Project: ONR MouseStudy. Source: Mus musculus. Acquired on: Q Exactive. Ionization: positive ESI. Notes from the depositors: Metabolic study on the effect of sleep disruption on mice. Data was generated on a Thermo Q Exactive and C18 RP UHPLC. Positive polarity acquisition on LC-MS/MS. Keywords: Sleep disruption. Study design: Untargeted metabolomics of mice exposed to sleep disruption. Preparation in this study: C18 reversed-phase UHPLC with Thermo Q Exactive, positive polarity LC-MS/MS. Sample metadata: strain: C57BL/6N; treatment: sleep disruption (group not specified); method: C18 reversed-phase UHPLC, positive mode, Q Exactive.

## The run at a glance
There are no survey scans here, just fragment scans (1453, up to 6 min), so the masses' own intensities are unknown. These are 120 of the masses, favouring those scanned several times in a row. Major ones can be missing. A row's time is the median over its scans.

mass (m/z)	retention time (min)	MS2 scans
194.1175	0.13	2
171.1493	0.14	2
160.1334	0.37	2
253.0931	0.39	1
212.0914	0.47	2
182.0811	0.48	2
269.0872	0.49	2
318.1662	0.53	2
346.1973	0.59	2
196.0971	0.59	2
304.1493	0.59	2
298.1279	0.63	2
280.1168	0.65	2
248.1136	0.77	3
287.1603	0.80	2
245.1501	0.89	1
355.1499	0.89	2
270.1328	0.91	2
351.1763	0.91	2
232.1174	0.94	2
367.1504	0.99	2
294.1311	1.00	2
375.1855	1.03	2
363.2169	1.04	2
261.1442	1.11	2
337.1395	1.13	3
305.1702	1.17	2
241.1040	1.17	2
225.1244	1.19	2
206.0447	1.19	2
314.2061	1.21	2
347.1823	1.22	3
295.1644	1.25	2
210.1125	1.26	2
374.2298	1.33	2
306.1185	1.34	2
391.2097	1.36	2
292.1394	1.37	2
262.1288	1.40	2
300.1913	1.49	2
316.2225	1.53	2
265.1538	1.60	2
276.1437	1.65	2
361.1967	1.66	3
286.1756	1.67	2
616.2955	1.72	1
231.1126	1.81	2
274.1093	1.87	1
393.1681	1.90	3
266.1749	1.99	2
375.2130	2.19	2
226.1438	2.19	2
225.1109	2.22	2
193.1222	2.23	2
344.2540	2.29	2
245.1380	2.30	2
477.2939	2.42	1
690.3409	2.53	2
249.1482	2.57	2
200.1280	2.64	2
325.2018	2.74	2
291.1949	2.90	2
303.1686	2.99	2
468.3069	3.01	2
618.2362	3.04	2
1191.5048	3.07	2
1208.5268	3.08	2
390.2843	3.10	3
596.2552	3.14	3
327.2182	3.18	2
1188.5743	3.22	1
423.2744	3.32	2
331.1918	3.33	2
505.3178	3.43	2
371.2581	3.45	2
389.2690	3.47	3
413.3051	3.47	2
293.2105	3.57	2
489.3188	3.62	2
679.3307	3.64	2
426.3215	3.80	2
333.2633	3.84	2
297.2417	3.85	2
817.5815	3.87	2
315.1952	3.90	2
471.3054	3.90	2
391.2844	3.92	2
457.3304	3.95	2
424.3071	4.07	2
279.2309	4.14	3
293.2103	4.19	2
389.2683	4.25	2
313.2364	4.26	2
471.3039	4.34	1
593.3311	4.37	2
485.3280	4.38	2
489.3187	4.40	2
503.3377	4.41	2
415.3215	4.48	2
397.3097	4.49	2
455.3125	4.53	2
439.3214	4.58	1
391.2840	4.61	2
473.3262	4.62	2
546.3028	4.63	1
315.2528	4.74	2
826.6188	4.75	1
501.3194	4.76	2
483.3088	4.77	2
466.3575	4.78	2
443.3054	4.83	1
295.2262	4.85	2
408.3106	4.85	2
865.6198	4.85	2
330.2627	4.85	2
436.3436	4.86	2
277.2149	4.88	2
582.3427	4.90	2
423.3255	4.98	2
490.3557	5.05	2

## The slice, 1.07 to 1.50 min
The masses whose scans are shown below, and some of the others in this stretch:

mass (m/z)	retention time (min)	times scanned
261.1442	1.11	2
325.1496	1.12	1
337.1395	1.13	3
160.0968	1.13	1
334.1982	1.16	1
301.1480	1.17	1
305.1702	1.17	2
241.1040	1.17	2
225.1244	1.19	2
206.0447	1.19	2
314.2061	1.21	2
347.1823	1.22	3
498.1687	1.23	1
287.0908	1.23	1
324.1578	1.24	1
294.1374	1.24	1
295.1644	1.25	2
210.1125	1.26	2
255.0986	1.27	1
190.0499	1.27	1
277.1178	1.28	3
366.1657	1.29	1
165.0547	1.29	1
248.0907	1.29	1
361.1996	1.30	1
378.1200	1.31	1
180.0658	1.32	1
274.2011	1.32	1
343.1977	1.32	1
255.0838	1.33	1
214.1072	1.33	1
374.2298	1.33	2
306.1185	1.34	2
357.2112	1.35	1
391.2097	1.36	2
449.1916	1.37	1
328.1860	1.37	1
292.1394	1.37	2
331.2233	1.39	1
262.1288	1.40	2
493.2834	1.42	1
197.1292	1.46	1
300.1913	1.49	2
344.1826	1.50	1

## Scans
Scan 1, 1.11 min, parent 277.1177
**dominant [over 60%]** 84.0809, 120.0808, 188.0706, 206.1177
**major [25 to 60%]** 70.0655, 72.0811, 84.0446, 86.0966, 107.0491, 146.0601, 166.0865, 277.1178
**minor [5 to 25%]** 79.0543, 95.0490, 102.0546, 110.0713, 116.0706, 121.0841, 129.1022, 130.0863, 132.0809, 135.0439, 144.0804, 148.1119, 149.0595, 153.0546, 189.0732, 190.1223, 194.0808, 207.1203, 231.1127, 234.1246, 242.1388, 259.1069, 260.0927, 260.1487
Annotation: The ion is C14H17N2O4+. Estimated probability 0.98.
Peak assignments: m/z 70.0655 C4H8N+; m/z 72.0811 C4H10N+; m/z 79.0543 C6H7+ (loss of C8H10N2O4); m/z 84.0446 C4H6NO+ (loss of C10H11NO3); m/z 84.0809 C5H10N+ (loss of C9H7NO4); m/z 86.0966 C5H12N+ (loss of C9H5NO4); m/z 95.0490 C6H7O+ (loss of C8H10N2O3); m/z 102.0546 C4H8NO2+ (loss of C10H9NO2); m/z 107.0491 C7H7O+ (loss of C7H10N2O3); m/z 116.0706 C5H10NO2+ (loss of C9H7NO2); m/z 120.0808 C8H10N+ (loss of C6H7NO4); m/z 129.1022 C6H13N2O+ (loss of C8H4O3); m/z 130.0863 C6H12NO2+ (loss of C8H5NO2); m/z 132.0809 C9H10N+ (loss of C5H7NO4); m/z 135.0439 C8H7O2+ (loss of C6H10N2O2); m/z 144.0804 C10H10N+ (loss of C4H7NO4); m/z 146.0601 C9H8NO+ (loss of C5H9NO3); m/z 148.1119 C10H14N+ (loss of C4H3NO4); m/z 149.0595 C9H9O2+ (loss of C5H8N2O2); m/z 153.0546 C8H9O3+ (loss of C6H8N2O); m/z 166.0865 C9H12NO2+ (loss of C5H5NO2); m/z 188.0706 C11H10NO2+ (loss of C3H7NO2); m/z 190.1223 C12H16NO+ (loss of C2HNO3); m/z 194.0808 C10H12NO3+ (loss of C4H5NO); m/z 206.1177 C12H16NO2+ (loss of C2HNO2); m/z 231.1127 C13H15N2O2+ (loss of CH2O2); m/z 259.1069 C14H15N2O3+ (loss of H2O); m/z 260.0927 C14H14NO4+ (loss of NH3); m/z 277.1178 precursor

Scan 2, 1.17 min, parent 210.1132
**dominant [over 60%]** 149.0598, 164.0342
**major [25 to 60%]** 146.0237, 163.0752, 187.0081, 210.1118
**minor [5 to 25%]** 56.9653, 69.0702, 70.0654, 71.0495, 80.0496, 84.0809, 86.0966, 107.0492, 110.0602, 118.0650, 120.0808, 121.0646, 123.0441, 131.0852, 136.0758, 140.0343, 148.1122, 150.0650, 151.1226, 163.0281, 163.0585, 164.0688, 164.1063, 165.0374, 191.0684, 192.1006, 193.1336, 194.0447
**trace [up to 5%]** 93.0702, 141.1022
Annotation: Tentative composition C11H16NO3+.

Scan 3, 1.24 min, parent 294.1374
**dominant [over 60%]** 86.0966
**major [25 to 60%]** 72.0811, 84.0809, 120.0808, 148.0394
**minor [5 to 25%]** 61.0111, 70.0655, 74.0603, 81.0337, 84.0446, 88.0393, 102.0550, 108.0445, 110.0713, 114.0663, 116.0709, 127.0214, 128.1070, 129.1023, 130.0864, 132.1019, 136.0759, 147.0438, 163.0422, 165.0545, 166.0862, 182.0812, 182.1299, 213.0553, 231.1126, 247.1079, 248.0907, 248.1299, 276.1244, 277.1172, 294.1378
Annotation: Formula candidates: C12H24NO5S+, score 0.82. Top candidate: [M+H]+ of C12H23NO5S. Under C12H24NO5S+: peaks explained: 248.1299 C11H22NO3S+, 182.0812 C9H12NO3+, 166.0862 C9H12NO2+, 165.0545 C9H9O3+, 163.0422 C6H11O3S+, 148.0394 C8H6NO2+, 147.0438 C9H7O2+, 136.0759 C8H10NO+, 132.1019 C6H14NO2+, 130.0864 C6H12NO2+, 128.1070 C7H14NO+, 127.0214 C6H7OS+, 120.0808 C8H10N+, 116.0709 C5H10NO2+, 108.0445 C6H6NO+, 102.0550 C4H8NO2+, 88.0393 C3H6NO2+, 86.0966 C5H12N+, 84.0809 C5H10N+, 84.0446 C4H6NO+, 81.0337 C5H5O+, 74.0603 C3H8NO+, 72.0811 C4H10N+, 70.0655 C4H8N+, 61.0111 C2H5S+.

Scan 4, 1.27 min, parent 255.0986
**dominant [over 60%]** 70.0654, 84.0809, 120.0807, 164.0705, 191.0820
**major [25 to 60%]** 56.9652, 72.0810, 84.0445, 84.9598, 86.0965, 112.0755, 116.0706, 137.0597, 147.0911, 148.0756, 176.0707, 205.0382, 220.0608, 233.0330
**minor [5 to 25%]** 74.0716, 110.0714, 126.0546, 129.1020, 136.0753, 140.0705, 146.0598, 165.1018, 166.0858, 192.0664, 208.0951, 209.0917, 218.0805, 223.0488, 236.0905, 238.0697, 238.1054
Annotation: Neutral losses: H2O + NH3 to 220.0608, CH2O2 + H2O to 191.0820. Formula candidates: C11H15N2O5+, score 0.63. Top candidate: [M+H]+ of C11H14N2O5. Under C11H15N2O5+: fragment formulas: 238.0697 C11H12NO5+, 220.0608 C11H10NO4+, 209.0917 C10H13N2O3+, 192.0664 C10H10NO3+, 191.0820 C10H11N2O2+, 176.0707 C10H10NO2+, 166.0858 C9H12NO2+, 165.1018 C9H13N2O+, 164.0705 C9H10NO2+, 148.0756 C9H10NO+, 147.0911 C9H11N2+, 146.0598 C9H8NO+, 140.0705 C7H10NO2+, 137.0597 C8H9O2+, 136.0753 C8H10NO+, 126.0546 C6H8NO2+, 120.0807 C8H10N+, 116.0706 C5H10NO2+, 112.0755 C6H10NO+, 86.0965 C5H12N+, 84.0809 C5H10N+, 84.0445 C4H6NO+, 72.0810 C4H10N+, 70.0654 C4H8N+.

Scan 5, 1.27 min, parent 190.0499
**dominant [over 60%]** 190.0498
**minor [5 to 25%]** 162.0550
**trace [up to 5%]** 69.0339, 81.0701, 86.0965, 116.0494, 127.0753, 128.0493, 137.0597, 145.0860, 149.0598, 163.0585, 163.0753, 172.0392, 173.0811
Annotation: [M+H]+ of C10H7NO3; best candidate, uncertain: Kynurenic acid, O=C(O)c1cc(=O)c2ccccc2[nH]1. This scan alone may not settle the call. Estimated probability 0.52.
Structure candidates for C10H7NO3 [M+H]+, most likely first: 52% Kynurenic acid, O=C(O)c1cc(=O)c2ccccc2[nH]1; 6% (8-hydroxyquinolin-2-yl) formate, O=COc1ccc2cccc(O)c2n1; 4% 8-amino-4-hydroxynaphthalene-1,2-dione, Nc1cccc2c1C(=O)C(=O)C=C2O; 38% something else
Peak assignments: m/z 69.0339 C4H5O+ (loss of C6H3NO2); m/z 116.0494 C8H6N+ (loss of C2H2O3); m/z 128.0493 C9H6N+ (loss of CH2O3); m/z 162.0550 C9H8NO2+ (loss of CO); m/z 172.0392 C10H6NO2+ (loss of H2O); m/z 190.0498 precursor

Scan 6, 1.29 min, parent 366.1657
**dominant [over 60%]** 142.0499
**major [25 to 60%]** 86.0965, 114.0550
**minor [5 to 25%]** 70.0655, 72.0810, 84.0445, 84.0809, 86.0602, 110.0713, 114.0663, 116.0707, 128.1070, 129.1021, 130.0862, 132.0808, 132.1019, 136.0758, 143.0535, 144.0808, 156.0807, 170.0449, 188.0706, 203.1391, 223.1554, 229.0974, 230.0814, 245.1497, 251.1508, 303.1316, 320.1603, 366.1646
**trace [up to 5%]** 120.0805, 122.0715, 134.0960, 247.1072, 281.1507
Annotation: Tentative composition C17H24N3O6+. Estimated probability 0.57.
Peak assignments: m/z 70.0655 C4H8N+; m/z 72.0810 C4H10N+; m/z 84.0445 C4H6NO+; m/z 84.0809 C5H10N+; m/z 86.0602 C4H8NO+; m/z 86.0965 C5H12N+; m/z 110.0713 C5H8N3+; m/z 114.0550 C5H8NO2+; m/z 114.0663 C4H8N3O+; m/z 116.0707 C5H10NO2+; m/z 120.0805 C8H10N+; m/z 122.0715 C6H8N3+; m/z 128.1070 C7H14NO+; m/z 129.1021 C6H13N2O+; m/z 130.0862 C6H12NO2+; m/z 132.0808 C9H10N+; m/z 132.1019 C6H14NO2+; m/z 134.0960 C9H12N+; m/z 136.0758 C8H10NO+; m/z 142.0499 C6H8NO3+; m/z 144.0808 C10H10N+; m/z 156.0807 C11H10N+; m/z 170.0449 C7H8NO4+ (loss of C10H16N2O2); m/z 188.0706 C11H10NO2+ (loss of C6H14N2O4); m/z 203.1391 C9H19N2O3+ (loss of C8H5NO3); m/z 229.0974 C13H13N2O2+ (loss of C4H11NO4); m/z 230.0814 C13H12NO3+ (loss of C4H12N2O3); m/z 245.1497 C11H21N2O4+ (loss of C6H3NO2); m/z 247.1072 C13H15N2O3+ (loss of C4H9NO3); m/z 281.1507 C14H21N2O4+ (loss of C3H3NO2); m/z 320.1603 C16H22N3O4+ (loss of CH2O2); m/z 366.1646 precursor

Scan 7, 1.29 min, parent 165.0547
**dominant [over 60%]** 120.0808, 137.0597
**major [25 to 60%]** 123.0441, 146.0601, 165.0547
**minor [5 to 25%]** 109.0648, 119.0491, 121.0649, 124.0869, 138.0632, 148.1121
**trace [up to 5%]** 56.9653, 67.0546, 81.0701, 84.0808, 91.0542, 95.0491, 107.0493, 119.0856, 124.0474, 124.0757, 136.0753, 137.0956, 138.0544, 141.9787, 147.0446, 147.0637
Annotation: Neutral losses: CO to 137.0597, C2H2O to 123.0441.

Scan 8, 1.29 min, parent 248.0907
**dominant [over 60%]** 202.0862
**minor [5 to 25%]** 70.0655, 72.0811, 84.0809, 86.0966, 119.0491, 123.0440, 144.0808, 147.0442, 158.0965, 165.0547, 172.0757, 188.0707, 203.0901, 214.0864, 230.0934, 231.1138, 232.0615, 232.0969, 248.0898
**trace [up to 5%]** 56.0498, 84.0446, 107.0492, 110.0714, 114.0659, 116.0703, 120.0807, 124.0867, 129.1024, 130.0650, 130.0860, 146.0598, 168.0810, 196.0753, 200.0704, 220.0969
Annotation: Likely formula C13H13NO4 ([M+H]+, ion C13H14NO4+). Estimated probability 0.91.
Structure candidates for C13H13NO4 [M+H]+, most likely first: 38% 2-(but-2-ynoylamino)-3-(4-hydroxyphenyl)propanoic acid, CC#CC(=O)NC(Cc1ccc(O)cc1)C(=O)O; 62% something else
Peak assignments: m/z 70.0655 C4H8N+ (loss of C9H6O4); m/z 84.0446 C4H6NO+ (loss of C9H8O3); m/z 84.0809 C5H10N+ (loss of C8H4O4); m/z 119.0491 C8H7O+ (loss of C5H7NO3); m/z 123.0440 C7H7O2+ (loss of C6H7NO2); m/z 144.0808 C10H10N+ (loss of C3H4O4); m/z 147.0442 C9H7O2+ (loss of C4H7NO2); m/z 158.0965 C11H12N+ (loss of C2H2O4); m/z 165.0547 C9H9O3+ (loss of C4H5NO); m/z 168.0810 C12H10N+ (loss of CH4O4); m/z 172.0757 C11H10NO+ (loss of C2H4O3); m/z 188.0707 C11H10NO2+ (loss of C2H4O2); m/z 200.0704 C12H10NO2+ (loss of CH4O2); m/z 202.0862 C12H12NO2+ (loss of CH2O2); m/z 232.0615 C12H10NO4+ (loss of CH4); m/z 248.0898 precursor

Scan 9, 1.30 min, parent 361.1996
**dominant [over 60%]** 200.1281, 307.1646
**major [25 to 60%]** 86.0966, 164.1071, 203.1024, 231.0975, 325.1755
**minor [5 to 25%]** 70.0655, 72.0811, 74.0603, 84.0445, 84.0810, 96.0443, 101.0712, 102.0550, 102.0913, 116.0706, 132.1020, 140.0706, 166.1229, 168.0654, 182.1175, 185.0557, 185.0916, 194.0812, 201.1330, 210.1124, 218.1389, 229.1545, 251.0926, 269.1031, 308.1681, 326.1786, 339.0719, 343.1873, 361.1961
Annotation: Likely formula C16H28N2O7 ([M+H]+, ion C16H29N2O7+). Estimated probability 0.78.
Peak assignments: m/z 70.0655 C4H8N+; m/z 72.0811 C4H10N+; m/z 74.0603 C3H8NO+; m/z 84.0445 C4H6NO+; m/z 84.0810 C5H10N+; m/z 86.0966 C5H12N+; m/z 96.0443 C5H6NO+; m/z 101.0712 C4H9N2O+; m/z 102.0550 C4H8NO2+; m/z 102.0913 C5H12NO+; m/z 116.0706 C5H10NO2+; m/z 132.1020 C6H14NO2+; m/z 140.0706 C7H10NO2+; m/z 164.1071 C10H14NO+ (loss of C6H15NO6); m/z 166.1229 C10H16NO+ (loss of C6H13NO6); m/z 168.0654 C8H10NO3+ (loss of C8H19NO4); m/z 182.1175 C10H16NO2+ (loss of C6H13NO5); m/z 185.0557 C7H9N2O4+ (loss of C9H20O3); m/z 185.0916 C8H13N2O3+ (loss of C8H16O4); m/z 194.0812 C10H12NO3+; m/z 200.1281 C10H18NO3+ (loss of C6H11NO4); m/z 203.1024 C8H15N2O4+ (loss of C8H14O3); m/z 210.1124 C11H16NO3+ (loss of C5H13NO4); m/z 218.1389 C10H20NO4+ (loss of C6H9NO3); m/z 229.1545 C11H21N2O3+ (loss of C5H8O4); m/z 231.0975 C9H15N2O5+ (loss of C7H14O2); m/z 251.0926 C13H15O5+; m/z 269.1031 C13H17O6+; m/z 307.1646 C16H23N2O4+ (loss of 3 H2O); m/z 325.1755 C16H25N2O5+ (loss of 2 H2O); m/z 343.1873 C16H27N2O6+ (loss of H2O); m/z 361.1961 precursor

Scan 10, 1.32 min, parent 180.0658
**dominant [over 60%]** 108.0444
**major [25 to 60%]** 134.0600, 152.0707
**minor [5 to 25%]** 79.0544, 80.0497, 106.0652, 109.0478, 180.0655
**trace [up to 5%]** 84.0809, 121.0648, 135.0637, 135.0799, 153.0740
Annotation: The ion is C9H10NO3+. Estimated probability 1.00.
Structure candidates, most likely first: 17% 2-[2-formyl-5-(hydroxymethyl)pyrrol-1-yl]propanoic acid, CC(C(=O)O)n1c(C=O)ccc1CO as [M+H-H2O]+ (in silico); 4% CC1C(=O)OCc2ccc(C=O)n21 as [M+H]+; 79% something else
Peak assignments: m/z 79.0544 C6H7+ (loss of C3H3NO3); m/z 80.0497 C5H6N+ (loss of C4H4O3); m/z 106.0652 C7H8N+ (loss of C2H2O3); m/z 108.0444 C6H6NO+ (loss of C3H4O2); m/z 134.0600 C8H8NO+ (loss of CH2O2); m/z 152.0707 C8H10NO2+ (loss of CO); m/z 180.0655 precursor

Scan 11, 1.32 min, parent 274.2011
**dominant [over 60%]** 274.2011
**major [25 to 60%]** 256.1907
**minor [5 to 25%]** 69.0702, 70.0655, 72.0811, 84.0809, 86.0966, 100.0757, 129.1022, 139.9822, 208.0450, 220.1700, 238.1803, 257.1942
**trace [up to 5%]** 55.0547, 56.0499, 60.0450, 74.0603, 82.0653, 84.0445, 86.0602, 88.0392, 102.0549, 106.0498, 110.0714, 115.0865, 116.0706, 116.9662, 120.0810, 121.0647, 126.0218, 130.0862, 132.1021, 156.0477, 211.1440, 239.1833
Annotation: Likely formula C14H27NO4 ([M+H]+, ion C14H28NO4+). Estimated probability 0.81.
Peak assignments: m/z 55.0547 C4H7+; m/z 56.0499 C3H6N+; m/z 60.0450 C2H6NO+; m/z 69.0702 C5H9+; m/z 70.0655 C4H8N+; m/z 72.0811 C4H10N+; m/z 74.0603 C3H8NO+; m/z 82.0653 C5H8N+ (loss of C9H20O4); m/z 84.0445 C4H6NO+ (loss of C10H22O3); m/z 84.0809 C5H10N+ (loss of C9H18O4); m/z 86.0602 C4H8NO+ (loss of C10H20O3); m/z 86.0966 C5H12N+ (loss of C9H16O4); m/z 88.0392 C3H6NO2+ (loss of C11H22O2); m/z 100.0757 C5H10NO+ (loss of C9H18O3); m/z 102.0549 C4H8NO2+ (loss of C10H20O2); m/z 106.0498 C3H8NO3+ (loss of C11H20O); m/z 116.0706 C5H10NO2+ (loss of C9H18O2); m/z 120.0810 C8H10N+; m/z 121.0647 C8H9O+; m/z 130.0862 C6H12NO2+ (loss of C8H16O2); m/z 132.1021 C6H14NO2+ (loss of C8H14O2); m/z 220.1700 C14H22NO+ (loss of 3 H2O); m/z 238.1803 C14H24NO2+ (loss of 2 H2O); m/z 256.1907 C14H26NO3+ (loss of H2O); m/z 274.2011 precursor

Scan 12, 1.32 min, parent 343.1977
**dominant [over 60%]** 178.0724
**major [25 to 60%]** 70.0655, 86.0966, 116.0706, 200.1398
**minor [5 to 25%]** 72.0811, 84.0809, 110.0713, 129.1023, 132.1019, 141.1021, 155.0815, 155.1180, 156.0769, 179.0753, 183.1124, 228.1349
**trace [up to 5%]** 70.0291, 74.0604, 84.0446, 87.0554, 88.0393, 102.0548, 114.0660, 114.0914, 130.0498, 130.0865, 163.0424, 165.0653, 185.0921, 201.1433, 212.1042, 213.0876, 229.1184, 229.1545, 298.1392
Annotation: Likely formula C15H26N4O5 ([M+H]+, ion C15H27N4O5+). This scan alone may not settle the call. Estimated probability 0.91.
Structure candidates for C15H26N4O5 [M+H]+, most likely first: 11% Asn-Ile-Pro, CCC(C)C(NC(=O)C(N)CC(N)=O)C(=O)N1CCCC1C(=O)O; 5% Asn-Leu-Pro, CC(C)CC(NC(=O)C(N)CC(N)=O)C(=O)N1CCCC1C(=O)O; 84% something else
Peak assignments: m/z 70.0655 C4H8N+; m/z 72.0811 C4H10N+; m/z 84.0446 C4H6NO+; m/z 84.0809 C5H10N+; m/z 86.0966 C5H12N+; m/z 110.0713 C5H8N3+; m/z 116.0706 C5H10NO2+; m/z 129.1023 C6H13N2O+; m/z 132.1019 C6H14NO2+; m/z 141.1021 C7H13N2O+; m/z 155.0815 C7H11N2O2+ (loss of C8H16N2O3); m/z 155.1180 C8H15N2O+ (loss of C7H12N2O4); m/z 156.0769 C6H10N3O2+ (loss of C9H17NO3); m/z 178.0724 C9H10N2O2+•; m/z 183.1124 C9H15N2O2+ (loss of C6H12N2O3); m/z 185.0921 C8H13N2O3+ (loss of C7H14N2O2); m/z 200.1398 C9H18N3O2+ (loss of C6H9NO3); m/z 228.1349 C10H18N3O3+ (loss of C5H9NO2); m/z 229.1184 C10H17N2O4+ (loss of C5H10N2O)

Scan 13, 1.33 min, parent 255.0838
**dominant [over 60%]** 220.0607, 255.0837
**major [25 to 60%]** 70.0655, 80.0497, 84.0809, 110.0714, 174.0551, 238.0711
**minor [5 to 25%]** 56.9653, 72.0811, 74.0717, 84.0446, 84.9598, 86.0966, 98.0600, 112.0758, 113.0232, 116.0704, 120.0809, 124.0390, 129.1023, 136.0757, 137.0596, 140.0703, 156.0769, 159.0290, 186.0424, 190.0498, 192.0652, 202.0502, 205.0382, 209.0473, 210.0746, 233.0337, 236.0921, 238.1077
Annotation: Fragments with one fitting formula: 120.0809 C8H10N+, 116.0704 C5H10NO2+, 113.0232 C5H5O3+, 84.0809 C5H10N+, 84.0446 C4H6NO+, 80.0497 C5H6N+, 74.0717 C2H8N3+, 72.0811 C4H10N+, 70.0655 C4H8N+. Often a marker: 120.0809 (phenylalanine immonium), 84.0809 (lysine or pipecolate immonium), 84.0446 (glutamate or glutamine fragment); isomers are possible.

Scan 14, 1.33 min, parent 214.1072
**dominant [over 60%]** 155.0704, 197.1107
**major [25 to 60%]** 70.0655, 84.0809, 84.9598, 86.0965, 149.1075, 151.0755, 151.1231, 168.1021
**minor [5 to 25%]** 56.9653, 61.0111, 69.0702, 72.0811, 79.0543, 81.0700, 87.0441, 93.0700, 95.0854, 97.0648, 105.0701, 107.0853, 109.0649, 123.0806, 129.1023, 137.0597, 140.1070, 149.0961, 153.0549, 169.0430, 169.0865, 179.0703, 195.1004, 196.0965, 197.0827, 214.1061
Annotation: The ion is C10H16NO4+. Estimated probability 0.97.
Peak assignments: m/z 69.0702 C5H9+ (loss of C5H7NO4); m/z 79.0543 C6H7+ (loss of C4H9NO4); m/z 81.0700 C6H9+ (loss of C4H7NO4); m/z 87.0441 C4H7O2+ (loss of C6H9NO2); m/z 93.0700 C7H9+ (loss of C3H7NO4); m/z 95.0854 C7H11+ (loss of C3H5NO4); m/z 97.0648 C6H9O+ (loss of C4H7NO3); m/z 105.0701 C8H9+ (loss of C2H7NO4); m/z 107.0853 C8H11+ (loss of C2H5NO4); m/z 109.0649 C7H9O+ (loss of C3H7NO3); m/z 123.0806 C8H11O+ (loss of C2H5NO3); m/z 137.0597 C8H9O2+ (loss of C2H7NO2); m/z 151.0755 C9H11O2+ (loss of CH5NO2); m/z 153.0549 C8H9O3+ (loss of C2H7NO); m/z 155.0704 C8H11O3+ (loss of C2H5NO); m/z 168.1021 C9H14NO2+ (loss of CH2O2); m/z 169.0865 C9H13O3+ (loss of CH3NO); m/z 179.0703 C10H11O3+ (loss of H2O + NH3); m/z 196.0965 C10H14NO3+ (loss of H2O); m/z 214.1061 precursor

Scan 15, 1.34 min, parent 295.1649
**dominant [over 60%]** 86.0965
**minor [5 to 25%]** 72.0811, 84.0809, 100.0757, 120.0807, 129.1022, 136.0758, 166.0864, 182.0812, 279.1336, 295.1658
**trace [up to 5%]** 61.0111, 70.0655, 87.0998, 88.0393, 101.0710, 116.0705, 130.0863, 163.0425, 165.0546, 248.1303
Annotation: [M+H]+ of C15H22N2O4; probably H-Leu-Tyr-OH, CC(C)CC(N)C(=O)NC(Cc1ccc(O)cc1)C(=O)O or a near isomer. Estimated probability 0.80. Class: Carboxylic acids and derivatives.
Structure candidates for C15H22N2O4 [M+H]+, most likely first: 31% H-Leu-Tyr-OH, CC(C)CC(N)C(=O)NC(Cc1ccc(O)cc1)C(=O)O; 9% Ile-Tyr, CCC(C)C(N)C(=O)NC(Cc1ccc(O)cc1)C(=O)O; 60% something else
Peak assignments: m/z 70.0655 C4H8N+; m/z 72.0811 C4H10N+; m/z 84.0809 C5H10N+; m/z 86.0965 C5H12N+; m/z 100.0757 C5H10NO+ (loss of C10H13NO3); m/z 120.0807 C8H10N+ (loss of C7H13NO4); m/z 129.1022 C6H13N2O+ (loss of C9H10O3); m/z 136.0758 C8H10NO+ (loss of C7H13NO3); m/z 165.0546 C9H9O3+ (loss of C6H14N2O); m/z 166.0864 C9H12NO2+ (loss of C6H11NO2); m/z 182.0812 C9H12NO3+ (loss of C6H11NO); m/z 279.1336 C14H19N2O4+ (loss of CH4); m/z 295.1658 precursor

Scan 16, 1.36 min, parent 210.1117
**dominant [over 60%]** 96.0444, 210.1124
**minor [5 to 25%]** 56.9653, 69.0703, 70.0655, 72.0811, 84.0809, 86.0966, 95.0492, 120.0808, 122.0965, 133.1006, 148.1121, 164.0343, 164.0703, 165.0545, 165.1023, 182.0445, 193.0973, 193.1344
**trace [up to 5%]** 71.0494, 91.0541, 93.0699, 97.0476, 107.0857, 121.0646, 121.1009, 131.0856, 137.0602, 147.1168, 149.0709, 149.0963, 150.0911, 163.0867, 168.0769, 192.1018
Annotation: Likely formula C11H15NO3 ([M+H]+, ion C11H16NO3+). Estimated probability 0.81.
Peak assignments: m/z 69.0703 C5H9+ (loss of C6H7NO3); m/z 70.0655 C4H8N+ (loss of C7H8O3); m/z 71.0494 C4H7O+ (loss of C7H9NO2); m/z 72.0811 C4H10N+ (loss of C7H6O3); m/z 84.0809 C5H10N+ (loss of C6H6O3); m/z 86.0966 C5H12N+ (loss of C6H4O3); m/z 91.0541 C7H7+ (loss of C4H9NO3); m/z 93.0699 C7H9+ (loss of C4H7NO3); m/z 95.0492 C6H7O+ (loss of C5H9NO2); m/z 96.0444 C5H6NO+ (loss of C6H10O2); m/z 107.0857 C8H11+ (loss of C3H5NO3); m/z 120.0808 C8H10N+ (loss of C3H6O3); m/z 121.0646 C8H9O+ (loss of C3H7NO2); m/z 122.0965 C8H12N+ (loss of C3H4O3); m/z 131.0856 C10H11+ (loss of CH5NO3); m/z 137.0602 C8H9O2+ (loss of C3H7NO); m/z 148.1121 C10H14N+ (loss of CH2O3); m/z 149.0963 C10H13O+ (loss of CH3NO2); m/z 150.0911 C9H12NO+ (loss of C2H4O2); m/z 164.0703 C9H10NO2+ (loss of C2H6O); m/z 165.0545 C9H9O3+ (loss of C2H7N); m/z 192.1018 C11H14NO2+ (loss of H2O); m/z 210.1124 precursor

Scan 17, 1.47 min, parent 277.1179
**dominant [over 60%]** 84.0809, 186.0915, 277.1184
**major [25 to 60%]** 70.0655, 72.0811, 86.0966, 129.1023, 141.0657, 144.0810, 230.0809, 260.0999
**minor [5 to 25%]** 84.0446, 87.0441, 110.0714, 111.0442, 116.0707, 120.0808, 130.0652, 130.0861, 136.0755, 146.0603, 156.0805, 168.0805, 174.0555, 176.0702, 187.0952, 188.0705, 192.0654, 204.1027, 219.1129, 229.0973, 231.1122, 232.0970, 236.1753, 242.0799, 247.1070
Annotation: Likely formula C14H16N2O4 ([M+H]+, ion C14H17N2O4+). Estimated probability 0.78.
Peak assignments: m/z 70.0655 C4H8N+; m/z 72.0811 C4H10N+; m/z 84.0446 C4H6NO+ (loss of C10H11NO3); m/z 84.0809 C5H10N+ (loss of C9H7NO4); m/z 86.0966 C5H12N+ (loss of C9H5NO4); m/z 87.0441 C4H7O2+ (loss of C10H10N2O2); m/z 111.0442 C6H7O2+ (loss of C8H10N2O2); m/z 116.0707 C5H10NO2+ (loss of C9H7NO2); m/z 120.0808 C8H10N+ (loss of C6H7NO4); m/z 129.1023 C6H13N2O+ (loss of C8H4O3); m/z 130.0652 C9H8N+ (loss of C5H9NO4); m/z 130.0861 C6H12NO2+ (loss of C8H5NO2); m/z 136.0755 C8H10NO+ (loss of C6H7NO3); m/z 141.0657 C6H9N2O2+ (loss of C8H8O2); m/z 144.0810 C10H10N+ (loss of C4H7NO4); m/z 146.0603 C9H8NO+ (loss of C5H9NO3); m/z 156.0805 C11H10N+ (loss of C3H7NO4); m/z 168.0805 C12H10N+ (loss of C2H7NO4); m/z 174.0555 C10H8NO2+ (loss of C4H9NO2); m/z 176.0702 C10H10NO2+ (loss of C4H7NO2); m/z 186.0915 C12H12NO+ (loss of C2H5NO3); m/z 188.0705 C11H10NO2+ (loss of C3H7NO2); m/z 192.0654 C10H10NO3+ (loss of C4H7NO); m/z 204.1027 C12H14NO2+ (loss of C2H3NO2); m/z 219.1129 C12H15N2O2+ (loss of C2H2O2); m/z 229.0973 C13H13N2O2+ (loss of CH4O2); m/z 230.0809 C13H12NO3+ (loss of CH5NO); m/z 231.1122 C13H15N2O2+ (loss of CH2O2); m/z 232.0970 C13H14NO3+ (loss of CH3NO); m/z 242.0799 C14H12NO3+ (loss of H2O + NH3); m/z 247.1070 C13H15N2O3+ (loss of CH2O); m/z 277.1184 precursor

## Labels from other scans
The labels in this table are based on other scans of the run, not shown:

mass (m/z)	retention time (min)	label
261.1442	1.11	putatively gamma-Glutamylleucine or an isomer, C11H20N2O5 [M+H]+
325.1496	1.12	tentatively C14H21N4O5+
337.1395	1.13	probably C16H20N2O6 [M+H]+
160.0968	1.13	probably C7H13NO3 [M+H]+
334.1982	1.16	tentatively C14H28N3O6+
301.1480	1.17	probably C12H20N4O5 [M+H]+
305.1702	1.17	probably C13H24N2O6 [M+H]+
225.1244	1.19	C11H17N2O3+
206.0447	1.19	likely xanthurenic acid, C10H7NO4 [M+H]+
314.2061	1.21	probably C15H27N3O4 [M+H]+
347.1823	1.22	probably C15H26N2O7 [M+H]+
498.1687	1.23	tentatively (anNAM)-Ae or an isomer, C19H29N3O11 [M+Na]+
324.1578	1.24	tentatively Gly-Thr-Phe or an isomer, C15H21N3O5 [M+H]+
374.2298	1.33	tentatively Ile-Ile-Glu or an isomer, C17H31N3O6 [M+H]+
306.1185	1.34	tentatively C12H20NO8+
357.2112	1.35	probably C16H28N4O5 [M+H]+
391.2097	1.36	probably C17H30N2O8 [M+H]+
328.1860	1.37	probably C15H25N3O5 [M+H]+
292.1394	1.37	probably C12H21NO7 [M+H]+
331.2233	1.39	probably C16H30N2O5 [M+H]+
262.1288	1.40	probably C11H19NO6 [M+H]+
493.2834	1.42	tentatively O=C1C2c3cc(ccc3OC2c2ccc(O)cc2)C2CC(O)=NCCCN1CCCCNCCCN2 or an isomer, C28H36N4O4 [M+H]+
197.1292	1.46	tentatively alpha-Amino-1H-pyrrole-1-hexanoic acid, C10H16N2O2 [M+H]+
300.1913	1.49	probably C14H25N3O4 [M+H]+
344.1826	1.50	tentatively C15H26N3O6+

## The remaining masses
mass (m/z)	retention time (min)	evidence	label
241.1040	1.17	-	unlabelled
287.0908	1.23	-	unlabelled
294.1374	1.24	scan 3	unlabelled
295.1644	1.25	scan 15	likely H-Leu-Tyr-OH or an isomer, C15H22N2O4 [M+H]+
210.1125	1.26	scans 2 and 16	probably C11H15NO3 [M+H]+
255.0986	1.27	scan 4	unlabelled
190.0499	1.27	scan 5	tentatively Kynurenic acid, C10H7NO3 [M+H]+
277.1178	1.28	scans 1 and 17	probably C14H16N2O4 [M+H]+
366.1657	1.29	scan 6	tentatively C17H24N3O6+
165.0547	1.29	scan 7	unlabelled
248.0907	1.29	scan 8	probably C13H13NO4 [M+H]+
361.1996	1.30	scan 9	probably C16H28N2O7 [M+H]+
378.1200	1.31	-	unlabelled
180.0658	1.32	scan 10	C9H10NO3+
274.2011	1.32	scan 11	probably C14H27NO4 [M+H]+
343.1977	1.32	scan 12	probably C15H26N4O5 [M+H]+
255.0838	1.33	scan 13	unlabelled
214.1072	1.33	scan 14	C10H16NO4+
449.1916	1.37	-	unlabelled